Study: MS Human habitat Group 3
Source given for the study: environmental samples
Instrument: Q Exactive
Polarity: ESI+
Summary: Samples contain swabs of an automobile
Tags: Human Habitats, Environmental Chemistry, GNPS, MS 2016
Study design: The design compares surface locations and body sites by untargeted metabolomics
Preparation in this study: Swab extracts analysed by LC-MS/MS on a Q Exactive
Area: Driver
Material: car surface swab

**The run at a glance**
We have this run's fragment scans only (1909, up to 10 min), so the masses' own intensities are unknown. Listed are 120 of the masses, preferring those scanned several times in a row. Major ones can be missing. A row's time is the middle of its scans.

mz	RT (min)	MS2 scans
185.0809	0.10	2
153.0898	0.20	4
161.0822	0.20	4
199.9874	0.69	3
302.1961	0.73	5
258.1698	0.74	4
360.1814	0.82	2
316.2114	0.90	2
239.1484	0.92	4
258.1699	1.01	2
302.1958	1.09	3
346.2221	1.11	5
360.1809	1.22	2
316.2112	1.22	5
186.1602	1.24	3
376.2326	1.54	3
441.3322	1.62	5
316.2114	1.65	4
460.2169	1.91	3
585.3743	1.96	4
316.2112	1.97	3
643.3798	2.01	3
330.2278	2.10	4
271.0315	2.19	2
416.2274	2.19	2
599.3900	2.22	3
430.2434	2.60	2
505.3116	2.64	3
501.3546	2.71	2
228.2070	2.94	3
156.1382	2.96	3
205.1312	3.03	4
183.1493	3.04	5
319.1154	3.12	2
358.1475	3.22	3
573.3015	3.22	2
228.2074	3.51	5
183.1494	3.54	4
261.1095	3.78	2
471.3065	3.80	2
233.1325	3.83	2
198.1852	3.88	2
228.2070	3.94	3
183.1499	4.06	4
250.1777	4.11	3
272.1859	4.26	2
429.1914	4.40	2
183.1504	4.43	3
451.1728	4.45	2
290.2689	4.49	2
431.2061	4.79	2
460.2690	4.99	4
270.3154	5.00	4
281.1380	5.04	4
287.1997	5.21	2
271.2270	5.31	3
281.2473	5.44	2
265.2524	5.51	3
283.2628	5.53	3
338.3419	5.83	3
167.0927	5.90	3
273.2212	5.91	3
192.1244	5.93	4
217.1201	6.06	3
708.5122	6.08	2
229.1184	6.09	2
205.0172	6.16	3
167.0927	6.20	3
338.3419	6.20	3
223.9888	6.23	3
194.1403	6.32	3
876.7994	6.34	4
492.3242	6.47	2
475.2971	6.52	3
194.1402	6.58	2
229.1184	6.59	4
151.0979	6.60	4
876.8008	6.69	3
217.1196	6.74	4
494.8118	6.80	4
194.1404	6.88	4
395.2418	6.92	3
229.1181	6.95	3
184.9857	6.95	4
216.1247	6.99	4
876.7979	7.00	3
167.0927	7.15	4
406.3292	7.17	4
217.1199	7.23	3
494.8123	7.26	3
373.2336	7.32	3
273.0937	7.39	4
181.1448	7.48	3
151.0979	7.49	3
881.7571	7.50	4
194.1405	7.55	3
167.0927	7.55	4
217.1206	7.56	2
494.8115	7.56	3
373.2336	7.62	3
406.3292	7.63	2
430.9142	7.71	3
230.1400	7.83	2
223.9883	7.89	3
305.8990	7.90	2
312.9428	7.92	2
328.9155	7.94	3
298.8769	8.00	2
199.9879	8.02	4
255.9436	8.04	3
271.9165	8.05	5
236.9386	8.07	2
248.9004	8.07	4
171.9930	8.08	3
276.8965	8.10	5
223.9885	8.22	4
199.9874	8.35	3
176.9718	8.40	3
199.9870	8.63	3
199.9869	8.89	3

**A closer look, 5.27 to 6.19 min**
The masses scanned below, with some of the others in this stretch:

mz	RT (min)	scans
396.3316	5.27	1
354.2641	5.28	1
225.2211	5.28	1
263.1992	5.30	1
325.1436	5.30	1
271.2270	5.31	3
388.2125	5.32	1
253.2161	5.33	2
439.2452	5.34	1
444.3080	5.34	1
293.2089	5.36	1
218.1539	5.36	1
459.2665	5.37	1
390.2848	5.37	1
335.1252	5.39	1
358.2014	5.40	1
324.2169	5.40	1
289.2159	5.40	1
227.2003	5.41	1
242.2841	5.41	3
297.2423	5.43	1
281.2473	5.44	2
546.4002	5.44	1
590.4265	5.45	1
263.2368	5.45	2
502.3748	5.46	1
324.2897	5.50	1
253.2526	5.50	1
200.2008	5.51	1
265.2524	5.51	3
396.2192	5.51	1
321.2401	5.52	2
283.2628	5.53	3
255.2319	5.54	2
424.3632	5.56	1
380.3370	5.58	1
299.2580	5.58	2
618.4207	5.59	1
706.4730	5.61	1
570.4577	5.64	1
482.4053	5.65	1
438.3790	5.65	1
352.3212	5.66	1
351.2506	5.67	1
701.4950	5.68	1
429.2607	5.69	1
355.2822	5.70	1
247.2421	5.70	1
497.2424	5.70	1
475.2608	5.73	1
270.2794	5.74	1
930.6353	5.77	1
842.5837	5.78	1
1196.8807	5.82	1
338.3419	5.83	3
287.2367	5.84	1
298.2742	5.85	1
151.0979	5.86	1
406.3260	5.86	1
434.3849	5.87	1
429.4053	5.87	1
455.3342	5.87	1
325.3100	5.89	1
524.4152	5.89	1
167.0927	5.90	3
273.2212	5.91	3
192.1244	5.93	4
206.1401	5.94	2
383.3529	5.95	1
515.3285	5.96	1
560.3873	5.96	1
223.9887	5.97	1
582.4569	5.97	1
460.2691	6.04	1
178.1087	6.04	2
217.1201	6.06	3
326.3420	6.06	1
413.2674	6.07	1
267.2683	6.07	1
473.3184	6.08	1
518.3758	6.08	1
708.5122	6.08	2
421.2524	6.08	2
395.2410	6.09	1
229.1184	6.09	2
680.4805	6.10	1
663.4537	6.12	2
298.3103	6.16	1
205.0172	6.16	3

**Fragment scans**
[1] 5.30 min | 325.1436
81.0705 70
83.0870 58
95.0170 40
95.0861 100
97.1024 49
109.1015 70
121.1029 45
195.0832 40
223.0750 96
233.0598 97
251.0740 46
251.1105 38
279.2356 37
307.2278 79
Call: Tentative composition C20H21O4+. This ion alone may not settle the call.

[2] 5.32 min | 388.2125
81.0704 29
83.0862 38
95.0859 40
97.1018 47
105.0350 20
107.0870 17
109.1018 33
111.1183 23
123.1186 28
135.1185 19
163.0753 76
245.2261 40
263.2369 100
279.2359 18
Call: The ion is C22H30NO5+. This scan alone may not settle the call.

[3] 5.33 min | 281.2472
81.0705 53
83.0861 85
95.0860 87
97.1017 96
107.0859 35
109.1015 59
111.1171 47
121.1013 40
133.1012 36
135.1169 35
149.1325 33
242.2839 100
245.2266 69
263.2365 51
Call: The ion is C18H33O2+. Likely class: Fatty Acyls.
Peaks: 245.2266 C18H29+; 149.1325 C11H17+; 135.1169 C10H15+; 133.1012 C10H13+; 121.1013 C9H13+; 111.1171 C8H15+; 109.1015 C8H13+; 107.0859 C8H11+; 97.1017 C7H13+; 95.0860 C7H11+; 83.0861 C6H11+; 81.0705 C6H9+

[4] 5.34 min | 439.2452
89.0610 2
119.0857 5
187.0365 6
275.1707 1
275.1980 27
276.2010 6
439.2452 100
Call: Tentative composition C25H36NaO5+.
Peaks: 439.2452 C25H36NaO5+ precursor; 275.1980 C16H28NaO2+; 187.0365 C9H8NaO3+; 119.0857 C9H11+

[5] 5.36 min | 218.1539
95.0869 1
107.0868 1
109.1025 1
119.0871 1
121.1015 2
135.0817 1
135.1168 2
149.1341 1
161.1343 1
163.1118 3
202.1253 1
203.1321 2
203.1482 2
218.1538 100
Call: Tentative composition C14H20NO+.
Peaks: 218.1538 C14H20NO+ precursor; 163.1118 C11H15O+; 135.1168 C10H15+; 135.0817 C9H11O+; 121.1015 C9H13+; 109.1025 C8H13+; 107.0868 C8H11+

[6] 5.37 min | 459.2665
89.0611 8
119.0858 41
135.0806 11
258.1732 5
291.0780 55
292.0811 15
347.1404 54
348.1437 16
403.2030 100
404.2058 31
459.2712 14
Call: Low-mass fragments fit 135.0806 C9H11O+, 119.0858 C9H11+. No formula scored well. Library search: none.

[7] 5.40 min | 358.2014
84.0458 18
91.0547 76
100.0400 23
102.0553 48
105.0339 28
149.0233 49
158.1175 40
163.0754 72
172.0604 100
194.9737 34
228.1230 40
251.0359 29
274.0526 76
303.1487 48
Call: Tentative composition C21H28NO4+.
Peaks: 228.1230 C11H18NO4+; 172.0604 C7H10NO4+; 163.0754 C10H11O2+; 158.1175 C8H16NO2+; 149.0233 C8H5O3+; 105.0339 C7H5O+; 102.0553 C4H8NO2+; 100.0400 C4H6NO2+; 91.0547 C7H7+

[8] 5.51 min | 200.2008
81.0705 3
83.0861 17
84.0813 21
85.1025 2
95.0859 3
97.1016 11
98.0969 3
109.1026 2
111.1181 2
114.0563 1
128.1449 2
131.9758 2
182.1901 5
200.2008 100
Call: Ion C12H26NO+, likely [M+H]+ of C12H25NO; structure open.
Peaks: 200.2008 C12H26NO+ precursor; 182.1901 C12H24N+; 98.0969 C6H12N+; 97.1016 C7H13+; 95.0859 C7H11+; 84.0813 C5H10N+; 83.0861 C6H11+; 81.0705 C6H9+

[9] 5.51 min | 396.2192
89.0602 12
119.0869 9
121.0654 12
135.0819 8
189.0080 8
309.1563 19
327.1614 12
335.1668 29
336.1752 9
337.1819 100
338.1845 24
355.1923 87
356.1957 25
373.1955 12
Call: Low-mass fragments fit 121.0654 C8H9O+, 89.0602 C4H9O2+. No formula scored well. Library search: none.

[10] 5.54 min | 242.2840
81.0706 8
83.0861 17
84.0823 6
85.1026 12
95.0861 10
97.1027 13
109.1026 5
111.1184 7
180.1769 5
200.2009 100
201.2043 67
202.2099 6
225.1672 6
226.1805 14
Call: No formula scored well. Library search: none.

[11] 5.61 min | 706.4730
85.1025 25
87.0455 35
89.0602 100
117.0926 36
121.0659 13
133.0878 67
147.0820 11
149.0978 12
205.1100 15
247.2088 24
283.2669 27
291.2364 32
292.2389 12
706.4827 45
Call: Tentative composition C36H68NO12+. This spectrum alone may not be enough to confirm it.

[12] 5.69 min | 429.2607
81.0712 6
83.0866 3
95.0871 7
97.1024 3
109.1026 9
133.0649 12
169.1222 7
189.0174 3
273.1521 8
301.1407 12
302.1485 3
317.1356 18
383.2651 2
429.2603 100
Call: Tentative composition C24H38NaO5+.
Peaks: 429.2603 C24H38NaO5+ precursor; 317.1356 C16H22NaO5+; 302.1485 C16H23NaO4+•; 301.1407 C16H22NaO4+; 169.1222 C10H17O2+; 133.0649 C9H9O+; 97.1024 C7H13+; 83.0866 C6H11+

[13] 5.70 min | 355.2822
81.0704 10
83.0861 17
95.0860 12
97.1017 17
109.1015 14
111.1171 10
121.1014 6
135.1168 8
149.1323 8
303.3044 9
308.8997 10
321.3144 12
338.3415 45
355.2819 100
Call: Tentative composition C19H40NaO4+. This ion alone may not settle the call.
Peaks: 355.2819 C19H40NaO4+ precursor; 149.1323 C11H17+; 135.1168 C10H15+; 121.1014 C9H13+; 111.1171 C8H15+; 109.1015 C8H13+; 97.1017 C7H13+; 95.0860 C7H11+; 83.0861 C6H11+; 81.0704 C6H9+

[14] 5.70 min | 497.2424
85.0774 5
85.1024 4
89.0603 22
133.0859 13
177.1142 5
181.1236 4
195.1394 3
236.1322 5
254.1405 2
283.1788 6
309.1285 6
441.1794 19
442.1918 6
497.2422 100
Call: Low-mass fragments fit 89.0603 C4H9O2+. No formula scored well. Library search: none.

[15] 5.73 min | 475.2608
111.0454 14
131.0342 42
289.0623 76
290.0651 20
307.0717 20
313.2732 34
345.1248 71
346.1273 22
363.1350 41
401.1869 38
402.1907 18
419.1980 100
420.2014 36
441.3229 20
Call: Losses from the precursor: C4H8 to 419.1980. No formula scored well. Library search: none.

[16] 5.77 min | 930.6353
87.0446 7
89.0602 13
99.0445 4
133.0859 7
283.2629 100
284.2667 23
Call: Tentative composition C46H92NO17+.
Peaks: 283.2629 C18H35O2+; 133.0859 C6H13O3+; 99.0445 C5H7O2+; 89.0602 C4H9O2+; 87.0446 C4H7O2+
Candidates for C46H88O17 [M+NH4]+, with the chance of each: CCCCCCCCCCCCCCCC(=O)OCCOCCOCCOCCOCCOCCOCCOCCOCCOCCOCCOCCOC(=O)CCCCC(=O)O, p=18%; something else, p=82%

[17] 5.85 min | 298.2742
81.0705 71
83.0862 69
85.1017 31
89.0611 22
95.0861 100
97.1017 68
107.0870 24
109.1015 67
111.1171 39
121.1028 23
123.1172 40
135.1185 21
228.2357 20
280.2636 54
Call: Losses from the precursor: H2O to 280.2636. Candidate ion formulas, none certain: C18H36NO2+, score 0.94. The first would be C18H35NO2 as [M+H]+. If C18H36NO2+: assigned product ions: 280.2636 C18H34NO+, 123.1172 C9H15+, 111.1171 C8H15+, 109.1015 C8H13+, 97.1017 C7H13+, 95.0861 C7H11+, 85.1017 C6H13+, 83.0862 C6H11+, 81.0705 C6H9+. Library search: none.

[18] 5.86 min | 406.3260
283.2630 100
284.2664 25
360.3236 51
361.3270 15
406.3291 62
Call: Candidate ion formulas, none certain: C20H44N3O5+, score 0.26. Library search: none.

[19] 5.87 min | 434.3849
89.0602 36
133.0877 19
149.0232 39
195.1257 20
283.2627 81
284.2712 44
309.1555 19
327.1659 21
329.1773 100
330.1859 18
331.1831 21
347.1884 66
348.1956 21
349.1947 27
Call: Low-mass fragments fit 89.0602 C4H9O2+. No formula scored well. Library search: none.

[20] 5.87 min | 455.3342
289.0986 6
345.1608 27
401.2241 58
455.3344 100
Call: The ion is C24H48NaO6+. This ion alone may not settle the call.

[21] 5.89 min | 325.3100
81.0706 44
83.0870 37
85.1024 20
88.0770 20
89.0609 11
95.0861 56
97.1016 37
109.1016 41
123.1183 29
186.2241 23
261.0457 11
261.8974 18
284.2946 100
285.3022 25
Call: Low-mass fragments fit 109.1016 C8H13+, 97.1016 C7H13+, 95.0861 C7H11+, 81.0706 C6H9+. No formula scored well. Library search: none.

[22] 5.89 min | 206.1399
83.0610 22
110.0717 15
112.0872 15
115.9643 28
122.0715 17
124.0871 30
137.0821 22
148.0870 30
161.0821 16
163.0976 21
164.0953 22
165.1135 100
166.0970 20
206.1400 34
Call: Tentative composition C10H16N5+.
Peaks: 206.1400 C10H16N5+ precursor; 165.1135 C8H13N4+; 163.0976 C8H11N4+; 161.0821 C8H9N4+; 148.0870 C8H10N3+; 137.0821 C6H9N4+; 124.0871 C6H10N3+; 122.0715 C6H8N3+; 112.0872 C5H10N3+; 110.0717 C5H8N3+; 83.0610 C4H7N2+

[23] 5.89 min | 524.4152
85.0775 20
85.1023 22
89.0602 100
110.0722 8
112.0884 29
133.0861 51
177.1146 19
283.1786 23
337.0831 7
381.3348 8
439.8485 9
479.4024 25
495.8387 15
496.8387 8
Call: Low-mass fragments fit 133.0861 C6H13O3+, 89.0602 C4H9O2+. Candidate ion formulas, none certain: C27H58NO8+, score 0.17. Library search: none.

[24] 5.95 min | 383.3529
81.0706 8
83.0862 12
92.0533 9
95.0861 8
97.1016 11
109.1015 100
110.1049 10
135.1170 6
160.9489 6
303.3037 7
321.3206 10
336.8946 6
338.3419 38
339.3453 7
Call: Low-mass fragments fit 135.1170 C10H15+, 109.1015 C8H13+, 97.1016 C7H13+, 95.0861 C7H11+, 83.0862 C6H11+, 81.0706 C6H9+. No formula scored well. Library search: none.

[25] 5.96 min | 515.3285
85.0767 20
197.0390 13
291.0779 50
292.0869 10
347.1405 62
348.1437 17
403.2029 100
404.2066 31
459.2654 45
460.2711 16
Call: Ion C31H48O4P+, likely [M+H]+ of C31H47O4P; structure open.
Peaks: 459.2654 C27H40O4P+; 403.2029 C23H32O4P+; 347.1405 C19H24O4P+; 291.0779 C15H16O4P+
Candidates for C31H47O4P [M+H]+, with the chance of each: CC(=O)CP(=O)(Oc1ccc(C(C)(C)C)cc1C(C)(C)C)Oc1ccc(C(C)(C)C)cc1C(C)(C)C (in silico), p=6%; CC(C)(C)c1cc2c(c(C(C)(C)C)c1)OP(=O)(O)Oc1c(cc(C(C)(C)C)cc1C(C)(C)C)CCC2, p=6%; something else, p=88%

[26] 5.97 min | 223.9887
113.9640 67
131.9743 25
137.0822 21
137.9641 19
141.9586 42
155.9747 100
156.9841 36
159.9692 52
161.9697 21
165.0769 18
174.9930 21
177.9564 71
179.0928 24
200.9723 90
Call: Likely inorganic or metal-containing ion.

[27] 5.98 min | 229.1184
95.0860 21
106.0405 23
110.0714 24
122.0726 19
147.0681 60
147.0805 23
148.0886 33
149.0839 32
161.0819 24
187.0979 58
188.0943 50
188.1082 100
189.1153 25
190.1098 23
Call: Low-mass fragments fit 110.0714 C5H8N3+, 106.0405 C5H4N3+, 95.0860 C7H11+. No formula scored well. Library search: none.

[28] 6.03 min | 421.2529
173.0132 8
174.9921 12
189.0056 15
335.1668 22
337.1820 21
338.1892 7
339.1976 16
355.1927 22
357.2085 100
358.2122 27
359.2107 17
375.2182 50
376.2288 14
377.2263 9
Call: No formula scored well. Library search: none.

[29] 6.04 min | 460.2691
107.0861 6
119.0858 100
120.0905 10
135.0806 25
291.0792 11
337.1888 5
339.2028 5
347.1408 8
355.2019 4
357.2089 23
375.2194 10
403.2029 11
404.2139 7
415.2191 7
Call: Low-mass fragments fit 135.0806 C9H11O+, 119.0858 C9H11+, 107.0861 C8H11+. No formula scored well. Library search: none.

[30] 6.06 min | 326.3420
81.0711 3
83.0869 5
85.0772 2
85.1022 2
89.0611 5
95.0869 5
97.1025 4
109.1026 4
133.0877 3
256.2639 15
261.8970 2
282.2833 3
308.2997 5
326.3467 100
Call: No formula scored well. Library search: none.

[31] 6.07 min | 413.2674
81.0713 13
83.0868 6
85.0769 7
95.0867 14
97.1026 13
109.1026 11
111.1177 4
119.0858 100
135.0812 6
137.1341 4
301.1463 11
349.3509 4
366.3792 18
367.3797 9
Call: Tentative composition C24H38NaO4+. This spectrum alone may not be enough to confirm it.
Peaks: 135.0812 C9H11O+; 119.0858 C9H11+; 111.1177 C8H15+; 95.0867 C7H11+

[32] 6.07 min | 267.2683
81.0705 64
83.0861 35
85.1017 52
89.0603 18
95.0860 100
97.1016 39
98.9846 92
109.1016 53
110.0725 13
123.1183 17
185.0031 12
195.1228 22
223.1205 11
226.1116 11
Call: The ion is C18H35O+.
Peaks: 109.1016 C8H13+; 97.1016 C7H13+; 95.0860 C7H11+; 85.1017 C6H13+; 83.0861 C6H11+; 81.0705 C6H9+

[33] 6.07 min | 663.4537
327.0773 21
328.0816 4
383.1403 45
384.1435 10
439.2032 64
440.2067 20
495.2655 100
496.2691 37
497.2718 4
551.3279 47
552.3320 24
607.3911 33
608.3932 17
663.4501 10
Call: Level 2: Tris(2,4-di-tert-butylphenyl)phosphate | C42H63O4P | [M+H]+ | CC(C)(C)c1ccc(OP(=O)(Oc2ccc(C(C)(C)C)cc2C(C)(C)C)Oc2ccc(C(C)(C)C)cc2C(C)(C)C)c(C(C)(C)C)c1 Isomers are not excluded.
Peaks: 663.4501 C42H64O4P+ precursor; 607.3911 C38H56O4P+; 551.3279 C34H48O4P+; 495.2655 C30H40O4P+; 439.2032 C26H32O4P+; 383.1403 C22H24O4P+

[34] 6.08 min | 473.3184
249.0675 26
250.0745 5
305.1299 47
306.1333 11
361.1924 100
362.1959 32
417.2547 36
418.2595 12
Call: Ion C29H46O3P+, likely [M+H]+ of C29H45O3P; structure open. Likely class: Benzene and substituted derivatives.
Peaks: 417.2547 C25H38O3P+; 361.1924 C21H30O3P+; 305.1299 C17H22O3P+; 249.0675 C13H14O3P+
Candidates for C29H45O3P [M+H]+, with the chance of each: CC(C)(C)c1ccc(OP(C)(=O)Oc2ccc(C(C)(C)C)cc2C(C)(C)C)c(C(C)(C)C)c1, p=25%; bis(2,4-ditert-butylphenyl) methyl phosphite, COP(Oc1ccc(C(C)(C)C)cc1C(C)(C)C)Oc1ccc(C(C)(C)C)cc1C(C)(C)C, p=14%; Cc1cc(C(C)(C)C)c(OP(O)Oc2ccc(C(C)(C)C)cc2C(C)(C)C)c(C(C)(C)C)c1, p=11%; something else, p=50%

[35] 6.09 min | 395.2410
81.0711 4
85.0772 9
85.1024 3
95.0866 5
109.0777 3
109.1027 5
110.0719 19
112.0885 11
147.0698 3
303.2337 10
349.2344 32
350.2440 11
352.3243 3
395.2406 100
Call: Low-mass fragments fit 110.0719 C5H8N3+. No formula scored well. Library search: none.

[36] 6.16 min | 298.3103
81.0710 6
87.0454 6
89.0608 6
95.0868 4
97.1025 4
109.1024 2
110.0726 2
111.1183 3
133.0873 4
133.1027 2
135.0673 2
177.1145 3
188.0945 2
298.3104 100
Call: Tentative composition C19H40NO+.

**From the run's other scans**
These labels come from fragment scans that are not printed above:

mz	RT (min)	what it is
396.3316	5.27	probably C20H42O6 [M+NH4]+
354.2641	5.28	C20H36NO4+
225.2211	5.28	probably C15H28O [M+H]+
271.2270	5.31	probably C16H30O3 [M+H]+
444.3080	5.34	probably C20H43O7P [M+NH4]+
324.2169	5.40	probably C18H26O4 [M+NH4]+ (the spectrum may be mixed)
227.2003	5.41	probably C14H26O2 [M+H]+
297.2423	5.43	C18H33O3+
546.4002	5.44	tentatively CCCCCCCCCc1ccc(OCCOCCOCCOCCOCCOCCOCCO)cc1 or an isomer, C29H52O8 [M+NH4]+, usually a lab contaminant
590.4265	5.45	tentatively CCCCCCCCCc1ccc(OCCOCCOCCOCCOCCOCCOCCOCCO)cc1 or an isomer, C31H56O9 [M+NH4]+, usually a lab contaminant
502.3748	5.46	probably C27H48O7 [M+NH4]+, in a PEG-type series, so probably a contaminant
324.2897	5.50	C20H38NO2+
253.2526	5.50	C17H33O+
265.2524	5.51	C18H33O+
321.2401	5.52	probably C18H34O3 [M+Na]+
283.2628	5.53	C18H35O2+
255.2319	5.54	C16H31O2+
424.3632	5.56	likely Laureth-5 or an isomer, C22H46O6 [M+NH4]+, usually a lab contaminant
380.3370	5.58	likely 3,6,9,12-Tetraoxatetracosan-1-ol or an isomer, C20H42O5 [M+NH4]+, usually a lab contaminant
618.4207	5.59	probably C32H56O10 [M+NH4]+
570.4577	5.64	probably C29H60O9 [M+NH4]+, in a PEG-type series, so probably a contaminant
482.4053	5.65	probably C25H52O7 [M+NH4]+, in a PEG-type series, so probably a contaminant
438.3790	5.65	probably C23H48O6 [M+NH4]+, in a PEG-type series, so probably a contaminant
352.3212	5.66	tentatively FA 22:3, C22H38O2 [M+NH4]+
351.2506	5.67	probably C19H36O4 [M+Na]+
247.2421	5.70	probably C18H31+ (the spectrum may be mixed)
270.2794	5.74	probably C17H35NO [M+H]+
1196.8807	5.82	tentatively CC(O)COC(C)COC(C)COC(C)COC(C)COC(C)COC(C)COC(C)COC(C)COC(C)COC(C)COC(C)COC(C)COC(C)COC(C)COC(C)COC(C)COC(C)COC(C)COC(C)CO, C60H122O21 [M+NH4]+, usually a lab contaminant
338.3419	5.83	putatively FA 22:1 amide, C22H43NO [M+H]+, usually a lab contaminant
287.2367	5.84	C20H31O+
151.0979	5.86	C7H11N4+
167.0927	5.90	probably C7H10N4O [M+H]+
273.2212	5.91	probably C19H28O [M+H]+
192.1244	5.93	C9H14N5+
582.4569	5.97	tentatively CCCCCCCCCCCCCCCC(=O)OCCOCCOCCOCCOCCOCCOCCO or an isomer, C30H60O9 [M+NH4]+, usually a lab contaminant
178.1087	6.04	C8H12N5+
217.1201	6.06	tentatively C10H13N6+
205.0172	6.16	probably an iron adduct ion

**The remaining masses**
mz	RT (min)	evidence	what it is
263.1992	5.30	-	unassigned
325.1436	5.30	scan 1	tentatively C20H21O4+
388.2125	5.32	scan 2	probably C22H30NO5+
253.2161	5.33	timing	probably [M+H-H2O]+ of the molecule that gives 271.2270 (C16H30O3)
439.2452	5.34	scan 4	tentatively C25H36NaO5+
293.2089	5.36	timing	probably [M+Na]+ of the molecule that gives 271.2270 (C16H30O3)
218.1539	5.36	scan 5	tentatively C14H20NO+
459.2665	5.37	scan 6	unassigned
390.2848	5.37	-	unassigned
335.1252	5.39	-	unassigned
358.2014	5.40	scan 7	tentatively C21H28NO4+
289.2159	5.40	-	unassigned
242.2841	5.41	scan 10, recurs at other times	unassigned (perhaps background, or a peak's tail)
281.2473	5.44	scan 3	C18H33O2+
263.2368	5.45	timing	probably [M+H-2H2O]+ of the molecule that gives 321.2401 (C18H34O3)
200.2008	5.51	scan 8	probably C12H25NO [M+H]+
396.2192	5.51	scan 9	unassigned
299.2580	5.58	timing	probably [M+H]+ of the molecule that gives 321.2401 (C18H34O3)
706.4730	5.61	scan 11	tentatively C36H68NO12+
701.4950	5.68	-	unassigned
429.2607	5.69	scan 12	tentatively C24H38NaO5+
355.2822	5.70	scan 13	tentatively C19H40NaO4+
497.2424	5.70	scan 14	unassigned
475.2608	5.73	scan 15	unassigned
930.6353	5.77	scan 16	tentatively C46H92NO17+
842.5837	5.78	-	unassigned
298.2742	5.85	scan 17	unassigned
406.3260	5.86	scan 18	unassigned
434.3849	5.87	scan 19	unassigned
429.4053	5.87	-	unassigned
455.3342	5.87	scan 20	probably C24H48NaO6+
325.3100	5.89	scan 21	unassigned
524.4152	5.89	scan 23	unassigned
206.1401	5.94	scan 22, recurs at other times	tentatively C10H16N5+ (perhaps background, or a peak's tail)
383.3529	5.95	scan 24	unassigned
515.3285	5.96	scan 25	probably C31H47O4P [M+H]+
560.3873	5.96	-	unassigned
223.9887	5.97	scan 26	probably an inorganic or metal-containing ion
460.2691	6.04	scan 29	unassigned
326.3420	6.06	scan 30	unassigned
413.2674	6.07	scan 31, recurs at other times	tentatively C24H38NaO4+ (perhaps background, or a peak's tail)
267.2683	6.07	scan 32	C18H35O+
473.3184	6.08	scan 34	probably C29H45O3P [M+H]+
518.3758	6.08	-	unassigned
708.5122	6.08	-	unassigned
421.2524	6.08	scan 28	unassigned
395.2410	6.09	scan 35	unassigned
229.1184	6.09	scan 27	unassigned
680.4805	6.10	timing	probably [M+NH4]+ of the molecule that gives 663.4537 (putatively Tris(2,4-di-tert-butylphenyl)phosphate), usually a lab contaminant
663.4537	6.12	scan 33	putatively Tris(2,4-di-tert-butylphenyl)phosphate, C42H63O4P [M+H]+, usually a lab contaminant
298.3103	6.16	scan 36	tentatively C19H40NO+

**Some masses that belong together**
- At 5.31 min, 3 masses probably come from one molecule, C16H30O3: 271.2270 [M+H]+, 293.2089 [M+Na]+ and 253.2161 [M+H-H2O]+.
- At 5.52 min, 3 masses probably come from one molecule, C18H34O3: 321.2401 [M+Na]+, 299.2580 [M+H]+ and 263.2368 [M+H-2H2O]+.
- At 6.12 min, 2 masses probably come from one molecule, putatively Tris(2,4-di-tert-butylphenyl)phosphate (C42H63O4P), usually a lab contaminant: 663.4537 [M+H]+ and 680.4805 [M+NH4]+.